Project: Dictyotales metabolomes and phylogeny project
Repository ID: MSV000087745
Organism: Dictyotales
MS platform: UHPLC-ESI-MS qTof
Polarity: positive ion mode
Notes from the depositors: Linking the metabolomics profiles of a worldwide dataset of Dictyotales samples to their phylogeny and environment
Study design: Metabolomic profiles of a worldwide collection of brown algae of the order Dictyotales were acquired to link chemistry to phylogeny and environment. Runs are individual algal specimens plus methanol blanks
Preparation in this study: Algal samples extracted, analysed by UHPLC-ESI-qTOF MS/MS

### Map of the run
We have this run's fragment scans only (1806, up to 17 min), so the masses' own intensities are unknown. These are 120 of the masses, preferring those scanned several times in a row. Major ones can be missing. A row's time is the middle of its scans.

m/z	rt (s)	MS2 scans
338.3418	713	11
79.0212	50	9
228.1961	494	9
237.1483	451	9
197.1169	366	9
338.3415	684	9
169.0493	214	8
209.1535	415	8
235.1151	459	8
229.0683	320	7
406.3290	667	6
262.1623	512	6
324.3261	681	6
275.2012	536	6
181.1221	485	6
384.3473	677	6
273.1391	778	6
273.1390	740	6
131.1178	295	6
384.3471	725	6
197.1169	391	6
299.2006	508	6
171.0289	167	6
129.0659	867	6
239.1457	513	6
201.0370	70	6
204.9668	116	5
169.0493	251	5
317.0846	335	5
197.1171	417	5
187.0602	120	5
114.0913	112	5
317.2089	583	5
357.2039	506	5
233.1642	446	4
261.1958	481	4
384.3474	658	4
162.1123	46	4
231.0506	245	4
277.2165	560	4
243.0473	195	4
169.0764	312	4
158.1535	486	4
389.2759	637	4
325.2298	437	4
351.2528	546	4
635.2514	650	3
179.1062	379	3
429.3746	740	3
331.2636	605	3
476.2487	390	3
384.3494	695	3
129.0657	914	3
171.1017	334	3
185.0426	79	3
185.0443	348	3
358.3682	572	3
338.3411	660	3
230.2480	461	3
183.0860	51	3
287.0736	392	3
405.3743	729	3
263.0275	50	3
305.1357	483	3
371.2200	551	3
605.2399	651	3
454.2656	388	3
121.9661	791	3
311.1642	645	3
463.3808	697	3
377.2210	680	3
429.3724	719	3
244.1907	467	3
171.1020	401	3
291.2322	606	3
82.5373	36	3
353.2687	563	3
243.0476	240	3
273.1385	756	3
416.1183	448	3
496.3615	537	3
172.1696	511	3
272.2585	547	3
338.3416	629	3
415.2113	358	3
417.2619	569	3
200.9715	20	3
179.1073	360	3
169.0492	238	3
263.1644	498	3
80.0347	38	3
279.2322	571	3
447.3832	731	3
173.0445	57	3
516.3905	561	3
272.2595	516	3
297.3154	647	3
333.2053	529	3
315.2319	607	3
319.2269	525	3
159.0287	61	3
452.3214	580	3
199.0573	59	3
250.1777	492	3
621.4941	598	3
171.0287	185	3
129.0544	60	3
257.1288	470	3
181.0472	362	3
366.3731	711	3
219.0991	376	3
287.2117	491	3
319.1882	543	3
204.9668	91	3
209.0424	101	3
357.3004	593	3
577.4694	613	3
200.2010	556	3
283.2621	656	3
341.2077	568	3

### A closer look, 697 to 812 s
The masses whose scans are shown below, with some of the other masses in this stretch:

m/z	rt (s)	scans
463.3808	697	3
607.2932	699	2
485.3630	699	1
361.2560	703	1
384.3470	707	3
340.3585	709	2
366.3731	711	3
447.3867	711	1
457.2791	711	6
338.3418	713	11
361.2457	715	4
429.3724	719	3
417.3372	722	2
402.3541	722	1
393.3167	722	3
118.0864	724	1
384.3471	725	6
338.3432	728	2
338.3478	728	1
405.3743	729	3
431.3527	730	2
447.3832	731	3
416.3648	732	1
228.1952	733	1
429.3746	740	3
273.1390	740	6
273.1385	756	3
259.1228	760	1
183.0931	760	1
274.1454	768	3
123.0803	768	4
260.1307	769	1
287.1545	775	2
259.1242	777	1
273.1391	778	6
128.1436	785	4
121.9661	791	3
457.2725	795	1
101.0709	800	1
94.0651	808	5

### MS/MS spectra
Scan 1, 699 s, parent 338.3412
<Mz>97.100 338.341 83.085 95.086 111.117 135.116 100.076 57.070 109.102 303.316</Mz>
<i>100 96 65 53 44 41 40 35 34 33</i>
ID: C22H43NO, [M+H]+: FA 22:1 amide or an isomer (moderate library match). Compound class: fatty acid amide.
Peak assignments: 338.341 precursor; 135.116 C10H15+; 111.117 C8H15+; 100.076 C5H10NO+; 97.100 C7H13+; 95.086 C7H11+; 83.085 C6H11+; 57.070 C4H9+

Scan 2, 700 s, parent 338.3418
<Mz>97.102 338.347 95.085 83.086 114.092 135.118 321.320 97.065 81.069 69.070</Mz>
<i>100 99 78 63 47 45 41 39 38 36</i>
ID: Ranked ion formulas (unconfirmed): C22H44NO+ 0.74. The first would be C22H43NO as [M+H]+. If C22H44NO+: fragment formulas: 135.118 C10H15+, 114.092 C6H12NO+, 97.102 C7H13+, 97.065 C6H9O+, 95.085 C7H11+, 83.086 C6H11+, 81.069 C6H9+, 69.070 C5H9+. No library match.

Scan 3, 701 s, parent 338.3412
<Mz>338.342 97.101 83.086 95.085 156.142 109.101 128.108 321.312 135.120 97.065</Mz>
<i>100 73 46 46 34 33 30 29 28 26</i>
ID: A weak lead: FA 22:1 amide, C22H43NO, [M+H]+. (p = 0.55).
Peak assignments: 338.342 precursor; 128.108 C7H14NO+; 109.101 C8H13+; 97.101 C7H13+; 97.065 C6H9O+; 95.085 C7H11+; 83.086 C6H11+

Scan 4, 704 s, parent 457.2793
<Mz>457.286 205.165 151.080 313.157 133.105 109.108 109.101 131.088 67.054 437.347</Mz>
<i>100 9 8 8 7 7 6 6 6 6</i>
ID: By mass alone: 109.101 C8H13+, 67.054 C5H7+. Formula: undetermined. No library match.

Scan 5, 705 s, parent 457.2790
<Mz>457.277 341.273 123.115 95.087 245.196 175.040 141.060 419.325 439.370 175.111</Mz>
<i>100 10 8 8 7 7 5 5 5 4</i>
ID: Tentative composition C24H41O8+. This scan alone may not settle the call.

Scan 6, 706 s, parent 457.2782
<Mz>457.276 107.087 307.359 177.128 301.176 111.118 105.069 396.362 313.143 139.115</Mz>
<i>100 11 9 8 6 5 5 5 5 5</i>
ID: Tentative composition C24H41O8+. This scan alone may not settle the call.

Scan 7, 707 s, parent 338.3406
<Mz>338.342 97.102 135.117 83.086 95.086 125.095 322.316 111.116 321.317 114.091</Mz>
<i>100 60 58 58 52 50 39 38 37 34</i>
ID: Likely formula C22H43NO ([M+H]+, ion C22H44NO+). (p = 0.85). Likely class: Fatty Acyls.
Peak assignments: 338.342 precursor; 135.117 C10H15+; 114.091 C6H12NO+; 111.116 C8H15+; 97.102 C7H13+; 95.086 C7H11+; 83.086 C6H11+

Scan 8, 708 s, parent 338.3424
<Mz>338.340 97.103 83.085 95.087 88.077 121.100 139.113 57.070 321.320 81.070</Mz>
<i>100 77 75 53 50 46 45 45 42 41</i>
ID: Composition C22H44NO+; not identified further. (p = 1.00). Likely class: Fatty Acyls.
Peak assignments: 338.340 precursor; 139.113 C9H15O+; 121.100 C9H13+; 83.085 C6H11+; 81.070 C6H9+; 57.070 C4H9+

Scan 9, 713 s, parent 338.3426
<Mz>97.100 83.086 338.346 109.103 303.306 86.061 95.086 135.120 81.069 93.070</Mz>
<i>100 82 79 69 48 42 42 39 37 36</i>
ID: Precursor loses H2O + NH3 to 303.306. By mass alone: 95.086 C7H11+, 93.070 C7H9+, 83.086 C6H11+, 81.069 C6H9+. Formula: undetermined. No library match.

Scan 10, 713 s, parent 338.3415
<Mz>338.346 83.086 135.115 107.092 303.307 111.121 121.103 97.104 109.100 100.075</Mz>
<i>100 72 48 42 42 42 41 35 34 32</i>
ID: By mass alone: 109.100 C8H13+, 83.086 C6H11+. Formula: undetermined. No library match.

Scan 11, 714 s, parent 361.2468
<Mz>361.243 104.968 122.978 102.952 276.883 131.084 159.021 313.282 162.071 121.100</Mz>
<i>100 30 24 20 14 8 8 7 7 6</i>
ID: Formula: undetermined. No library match.

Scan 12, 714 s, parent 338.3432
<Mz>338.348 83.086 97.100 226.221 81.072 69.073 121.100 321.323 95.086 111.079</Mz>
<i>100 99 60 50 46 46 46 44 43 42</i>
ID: By mass alone: 97.100 C7H13+, 95.086 C7H11+, 83.086 C6H11+. Formula: undetermined. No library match.

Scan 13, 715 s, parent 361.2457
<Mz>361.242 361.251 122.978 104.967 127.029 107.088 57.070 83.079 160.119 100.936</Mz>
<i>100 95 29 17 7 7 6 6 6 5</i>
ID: By mass alone: 57.070 C4H9+. Formula: undetermined. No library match.

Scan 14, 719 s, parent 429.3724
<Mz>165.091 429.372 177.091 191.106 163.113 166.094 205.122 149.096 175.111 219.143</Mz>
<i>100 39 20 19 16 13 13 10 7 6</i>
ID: Composition C29H49O2+; not identified further. (p = 0.99). Likely class: Prenol lipids.
Peak assignments: 429.372 precursor; 205.122 C13H17O2+; 191.106 C12H15O2+; 177.091 C11H13O2+; 175.111 C12H15O+; 165.091 C10H13O2+; 149.096 C10H13O+
Possible structures (probability): 12% Cc1c(C)c2c(c(C)c1O)C=CC(C)(CCCC(C)CCCC(C)CCCC(C)C)O2 as [M+H]+; 9% Tocopherylquinone, CC1=C(C)C(=O)C(CCC(C)(O)CCCC(C)CCCC(C)CCCC(C)C)=C(C)C1=O as [M+H-H2O]+; 4% Cc1c(C)c2c(c(C)c1O)CCC(C)(CCCC(C)CCCC(C)CCCC(C)(C)O)O2 as [M+H-H2O]+; 3% 13-hydroxy-alpha-tocopherol, Cc1c(C)c2c(c(C)c1O)CCC(C)(CCCC(C)CCCC(C)CCCC(C)CO)O2 as [M+H-H2O]+; 72% something else

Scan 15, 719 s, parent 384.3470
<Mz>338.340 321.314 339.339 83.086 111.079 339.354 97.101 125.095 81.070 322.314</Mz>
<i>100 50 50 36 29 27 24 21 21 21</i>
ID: Composition C23H46NO3+; not identified further. (p = 0.98).
Peak assignments: 338.340 C22H44NO+; 321.314 C22H41O+; 125.095 C8H13O+; 97.101 C7H13+; 83.086 C6H11+; 81.070 C6H9+

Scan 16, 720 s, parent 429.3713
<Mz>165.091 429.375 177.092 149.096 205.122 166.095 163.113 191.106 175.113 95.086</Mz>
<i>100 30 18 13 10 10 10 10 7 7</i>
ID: Composition C29H49O2+; not identified further. (p = 0.98). Likely class: Prenol lipids.
Peak assignments: 429.375 precursor; 205.122 C13H17O2+; 191.106 C12H15O2+; 177.092 C11H13O2+; 165.091 C10H13O2+; 163.113 C11H15O+; 149.096 C10H13O+; 95.086 C7H11+
Possible structures for C29H48O2 [M+H]+ (probability): 26% Cc1c(C)c2c(c(C)c1O)CCC(C)(C=CCC(C)CCCC(C)CCCC(C)C)O2; 74% something else

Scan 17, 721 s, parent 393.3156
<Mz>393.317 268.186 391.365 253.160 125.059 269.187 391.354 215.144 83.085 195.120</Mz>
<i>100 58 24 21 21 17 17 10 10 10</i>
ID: By mass alone: 83.085 C6H11+. Formula: undetermined. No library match.

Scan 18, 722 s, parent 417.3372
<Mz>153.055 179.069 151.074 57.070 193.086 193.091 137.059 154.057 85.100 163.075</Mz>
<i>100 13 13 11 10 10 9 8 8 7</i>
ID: Composition C27H45O3+; not identified further. (p = 1.00).
Peak assignments: 193.086 C11H13O3+; 179.069 C10H11O3+; 163.075 C10H11O2+; 153.055 C8H9O3+; 137.059 C8H9O2+; 85.100 C6H13+; 57.070 C4H9+

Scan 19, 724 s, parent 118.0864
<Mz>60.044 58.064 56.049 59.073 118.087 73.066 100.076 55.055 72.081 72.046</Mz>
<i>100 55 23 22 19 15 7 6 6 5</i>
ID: Composition C5H12NO2+; not identified further. (p = 0.91).
Peak assignments: 118.087 precursor; 100.076 C5H10NO+; 72.081 C4H10N+; 60.044 C2H6NO+; 58.064 C3H8N+; 56.049 C3H6N+; 55.055 C4H7+

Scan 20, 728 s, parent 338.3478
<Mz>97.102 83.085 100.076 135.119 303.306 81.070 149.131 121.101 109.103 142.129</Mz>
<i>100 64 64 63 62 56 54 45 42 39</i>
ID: By mass alone: 121.101 C9H13+, 97.102 C7H13+, 83.085 C6H11+, 81.070 C6H9+. Formula: undetermined. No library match.

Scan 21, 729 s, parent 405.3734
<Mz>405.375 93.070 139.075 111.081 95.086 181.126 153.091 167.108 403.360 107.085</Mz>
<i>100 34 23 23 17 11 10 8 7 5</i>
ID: Tentative composition C27H49O2+. (p = 0.72).
Peak assignments: 405.375 precursor; 153.091 C9H13O2+; 139.075 C8H11O2+; 111.081 C7H11O+; 107.085 C8H11+; 95.086 C7H11+; 93.070 C7H9+

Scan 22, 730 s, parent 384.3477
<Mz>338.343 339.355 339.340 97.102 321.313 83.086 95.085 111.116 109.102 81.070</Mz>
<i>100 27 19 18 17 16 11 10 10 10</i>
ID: Likely formula C23H45NO3 ([M+H]+, ion C23H46NO3+). (p = 0.97).
Peak assignments: 338.343 C22H44NO+; 321.313 C22H41O+; 111.116 C8H15+; 97.102 C7H13+; 95.085 C7H11+; 83.086 C6H11+; 81.070 C6H9+

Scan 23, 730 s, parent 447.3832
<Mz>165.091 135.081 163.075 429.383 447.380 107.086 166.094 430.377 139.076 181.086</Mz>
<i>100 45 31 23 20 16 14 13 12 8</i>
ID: Likely formula C29H50O3 ([M+H]+, ion C29H51O3+). (p = 0.83). Likely class: Prenol lipids.
Peak assignments: 447.380 precursor; 181.086 C10H13O3+; 165.091 C10H13O2+; 163.075 C10H11O2+; 139.076 C8H11O2+; 135.081 C9H11O+; 107.086 C8H11+
Possible structures for C29H50O3 [M+H]+ (probability): 50% Tocopherylquinone, CC1=C(C)C(=O)C(CCC(C)(O)CCCC(C)CCCC(C)CCCC(C)C)=C(C)C1=O; 6% CC1=C(C)C(=O)C2(CCC(C)CCCC(C)CCCC(C)CCCC(C)C)OC2(C)C1=O; 6% CC1=C(C)C2=C(CCC(C)(CCCC(C)CCCC(C)CCCC(C)C)O2)C(C)(O)C1=O; 5% Cc1c(O)c(C)c2c(c1CO)OC(C)(CCCC(C)CCCC(C)CCCC(C)C)CC2; 4% CC1=C(C)C(C)(O)C(=O)C2=C1OC(C)(CCCC(C)CCCC(C)CCCC(C)C)CC2; 29% something else

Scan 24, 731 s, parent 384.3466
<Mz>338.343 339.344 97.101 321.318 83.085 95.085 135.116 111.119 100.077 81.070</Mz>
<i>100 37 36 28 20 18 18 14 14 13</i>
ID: Likely formula C23H45NO3 ([M+H]+, ion C23H46NO3+). (p = 0.94).
Peak assignments: 338.343 C22H44NO+; 135.116 C10H15+; 97.101 C7H13+; 95.085 C7H11+; 83.085 C6H11+; 81.070 C6H9+
Possible structures for C23H45NO3 [M+H]+ (probability): 9% 23-amino-23-oxotricosanoic acid, NC(=O)CCCCCCCCCCCCCCCCCCCCCC(=O)O; 5% 2-amino-8-oxotricosanoic acid, CCCCCCCCCCCCCCCC(=O)CCCCCC(N)C(=O)O; 86% something else

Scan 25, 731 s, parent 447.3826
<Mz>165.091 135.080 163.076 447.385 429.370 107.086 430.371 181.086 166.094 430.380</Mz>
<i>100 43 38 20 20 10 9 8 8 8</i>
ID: Composition C29H51O3+; not identified further. (p = 1.00). Likely class: Prenol lipids.
Peak assignments: 447.385 precursor; 429.370 C29H49O2+; 181.086 C10H13O3+; 165.091 C10H13O2+; 163.076 C10H11O2+; 135.080 C9H11O+; 107.086 C8H11+

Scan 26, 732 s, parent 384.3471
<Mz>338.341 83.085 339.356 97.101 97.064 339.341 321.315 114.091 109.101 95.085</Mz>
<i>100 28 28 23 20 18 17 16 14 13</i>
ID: Likely formula C23H45NO3 ([M+H]+, ion C23H46NO3+). (p = 0.98).
Peak assignments: 338.341 C22H44NO+; 321.315 C22H41O+; 114.091 C6H12NO+; 109.101 C8H13+; 97.101 C7H13+; 97.064 C6H9O+; 95.085 C7H11+; 83.085 C6H11+

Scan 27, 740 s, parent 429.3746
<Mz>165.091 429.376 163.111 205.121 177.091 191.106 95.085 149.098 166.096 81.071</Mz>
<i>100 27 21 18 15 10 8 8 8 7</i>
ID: Composition C29H49O2+; not identified further. (p = 0.99). Likely class: Prenol lipids.
Peak assignments: 429.376 precursor; 205.121 C13H17O2+; 191.106 C12H15O2+; 177.091 C11H13O2+; 165.091 C10H13O2+; 163.111 C11H15O+; 95.085 C7H11+; 81.071 C6H9+
Possible structures (probability): 12% Cc1c(C)c2c(c(C)c1O)C=CC(C)(CCCC(C)CCCC(C)CCCC(C)C)O2 as [M+H]+; 9% Tocopherylquinone, CC1=C(C)C(=O)C(CCC(C)(O)CCCC(C)CCCC(C)CCCC(C)C)=C(C)C1=O as [M+H-H2O]+; 4% Cc1c(C)c2c(c(C)c1O)CCC(C)(CCCC(C)CCCC(C)CCCC(C)(C)O)O2 as [M+H-H2O]+; 3% 13-hydroxy-alpha-tocopherol, Cc1c(C)c2c(c(C)c1O)CCC(C)(CCCC(C)CCCC(C)CCCC(C)CO)O2 as [M+H-H2O]+; 72% something else

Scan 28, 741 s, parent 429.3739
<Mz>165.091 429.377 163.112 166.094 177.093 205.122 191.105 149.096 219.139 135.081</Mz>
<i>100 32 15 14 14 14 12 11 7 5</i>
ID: Composition C29H49O2+; not identified further. (p = 0.98). Likely class: Prenol lipids.
Peak assignments: 429.377 precursor; 219.139 C14H19O2+; 205.122 C13H17O2+; 191.105 C12H15O2+; 165.091 C10H13O2+; 163.112 C11H15O+; 149.096 C10H13O+
Possible structures for C29H48O2 [M+H]+ (probability): 26% Cc1c(C)c2c(c(C)c1O)CCC(C)(C=CCC(C)CCCC(C)CCCC(C)C)O2; 74% something else

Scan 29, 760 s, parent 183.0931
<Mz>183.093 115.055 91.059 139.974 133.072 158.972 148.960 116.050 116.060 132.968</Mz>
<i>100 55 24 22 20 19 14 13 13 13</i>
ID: By mass alone: 116.050 C8H6N+, 115.055 C9H7+. Formula: undetermined. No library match.

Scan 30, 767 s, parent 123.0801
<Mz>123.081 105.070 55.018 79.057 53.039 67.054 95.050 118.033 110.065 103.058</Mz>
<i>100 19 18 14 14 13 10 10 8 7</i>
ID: Composition C8H11O+; not identified further. (p = 0.99).
Peak assignments: 123.081 precursor; 105.070 C8H9+; 95.050 C6H7O+; 67.054 C5H7+; 55.018 C3H3O+; 53.039 C4H5+
Possible structures for C8H10O [M+H]+ (probability): 6% tricyclo[3.3.0.02,8]oct-6-en-4-ol, OC1CC2C3C=CC1C32; 5% bicyclo[3.2.1]octa-3,6-dien-2-ol, OC1C=CC2C=CC1C2; 89% something else

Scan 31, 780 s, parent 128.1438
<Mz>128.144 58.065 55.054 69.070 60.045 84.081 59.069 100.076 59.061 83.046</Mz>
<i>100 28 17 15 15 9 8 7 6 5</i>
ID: Likely formula C8H17N ([M+H]+, ion C8H18N+). (p = 0.93).
Peak assignments: 128.144 precursor; 84.081 C5H10N+; 69.070 C5H9+; 58.065 C3H8N+; 55.054 C4H7+

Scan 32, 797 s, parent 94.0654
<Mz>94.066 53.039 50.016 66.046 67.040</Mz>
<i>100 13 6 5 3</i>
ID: Composition C6H8N+; not identified further. (p = 0.92).
Peak assignments: 94.066 precursor; 53.039 C4H5+; 50.016 C4H2+•

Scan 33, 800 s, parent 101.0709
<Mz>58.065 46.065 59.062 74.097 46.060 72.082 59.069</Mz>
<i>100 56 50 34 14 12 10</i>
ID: Likely formula C4H8N2O ([M+H]+, ion C4H9N2O+). (p = 0.87).
Peak assignments: 58.065 C3H8N+; 46.065 C2H8N+

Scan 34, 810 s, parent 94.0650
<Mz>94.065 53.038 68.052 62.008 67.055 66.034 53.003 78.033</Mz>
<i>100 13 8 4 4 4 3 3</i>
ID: Composition C6H8N+; not identified further. (p = 0.98).
Peak assignments: 94.065 precursor; 78.033 C5H4N+; 67.055 C5H7+; 66.034 C4H4N+; 53.038 C4H5+

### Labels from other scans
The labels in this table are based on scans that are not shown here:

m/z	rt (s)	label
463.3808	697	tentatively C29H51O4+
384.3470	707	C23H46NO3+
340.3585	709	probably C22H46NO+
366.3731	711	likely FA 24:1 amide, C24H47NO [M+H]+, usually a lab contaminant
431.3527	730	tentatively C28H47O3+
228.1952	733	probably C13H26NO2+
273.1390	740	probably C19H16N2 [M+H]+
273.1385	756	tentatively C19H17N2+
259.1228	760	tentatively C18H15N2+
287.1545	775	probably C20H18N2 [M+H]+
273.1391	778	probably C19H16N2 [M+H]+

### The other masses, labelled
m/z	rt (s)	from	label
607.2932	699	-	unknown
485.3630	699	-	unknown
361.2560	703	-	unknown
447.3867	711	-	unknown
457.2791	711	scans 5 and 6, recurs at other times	tentatively C24H41O8+ (perhaps background, or a peak's tail)
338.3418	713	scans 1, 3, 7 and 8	tentatively FA 22:1 amide or an isomer, C22H43NO [M+H]+, usually a lab contaminant
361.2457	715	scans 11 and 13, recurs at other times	unknown (perhaps background, or a peak's tail)
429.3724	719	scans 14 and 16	C29H49O2+
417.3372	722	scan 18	C27H45O3+
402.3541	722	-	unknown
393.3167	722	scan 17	unknown
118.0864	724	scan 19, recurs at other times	C5H12NO2+ (perhaps background, or a peak's tail)
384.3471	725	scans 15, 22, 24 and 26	probably C23H45NO3 [M+H]+
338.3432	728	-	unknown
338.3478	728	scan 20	unknown
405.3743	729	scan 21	tentatively C27H49O2+
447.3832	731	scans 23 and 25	probably C29H50O3 [M+H]+
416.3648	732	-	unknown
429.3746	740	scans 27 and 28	C29H49O2+
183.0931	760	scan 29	unknown
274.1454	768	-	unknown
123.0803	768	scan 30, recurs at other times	C8H11O+ (perhaps background, or a peak's tail)
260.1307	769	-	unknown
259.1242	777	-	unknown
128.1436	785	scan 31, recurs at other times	probably C8H17N [M+H]+ (perhaps background, or a peak's tail)
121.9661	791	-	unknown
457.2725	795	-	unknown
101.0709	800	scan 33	probably C4H8N2O [M+H]+
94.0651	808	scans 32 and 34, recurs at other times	C6H8N+ (perhaps background, or a peak's tail)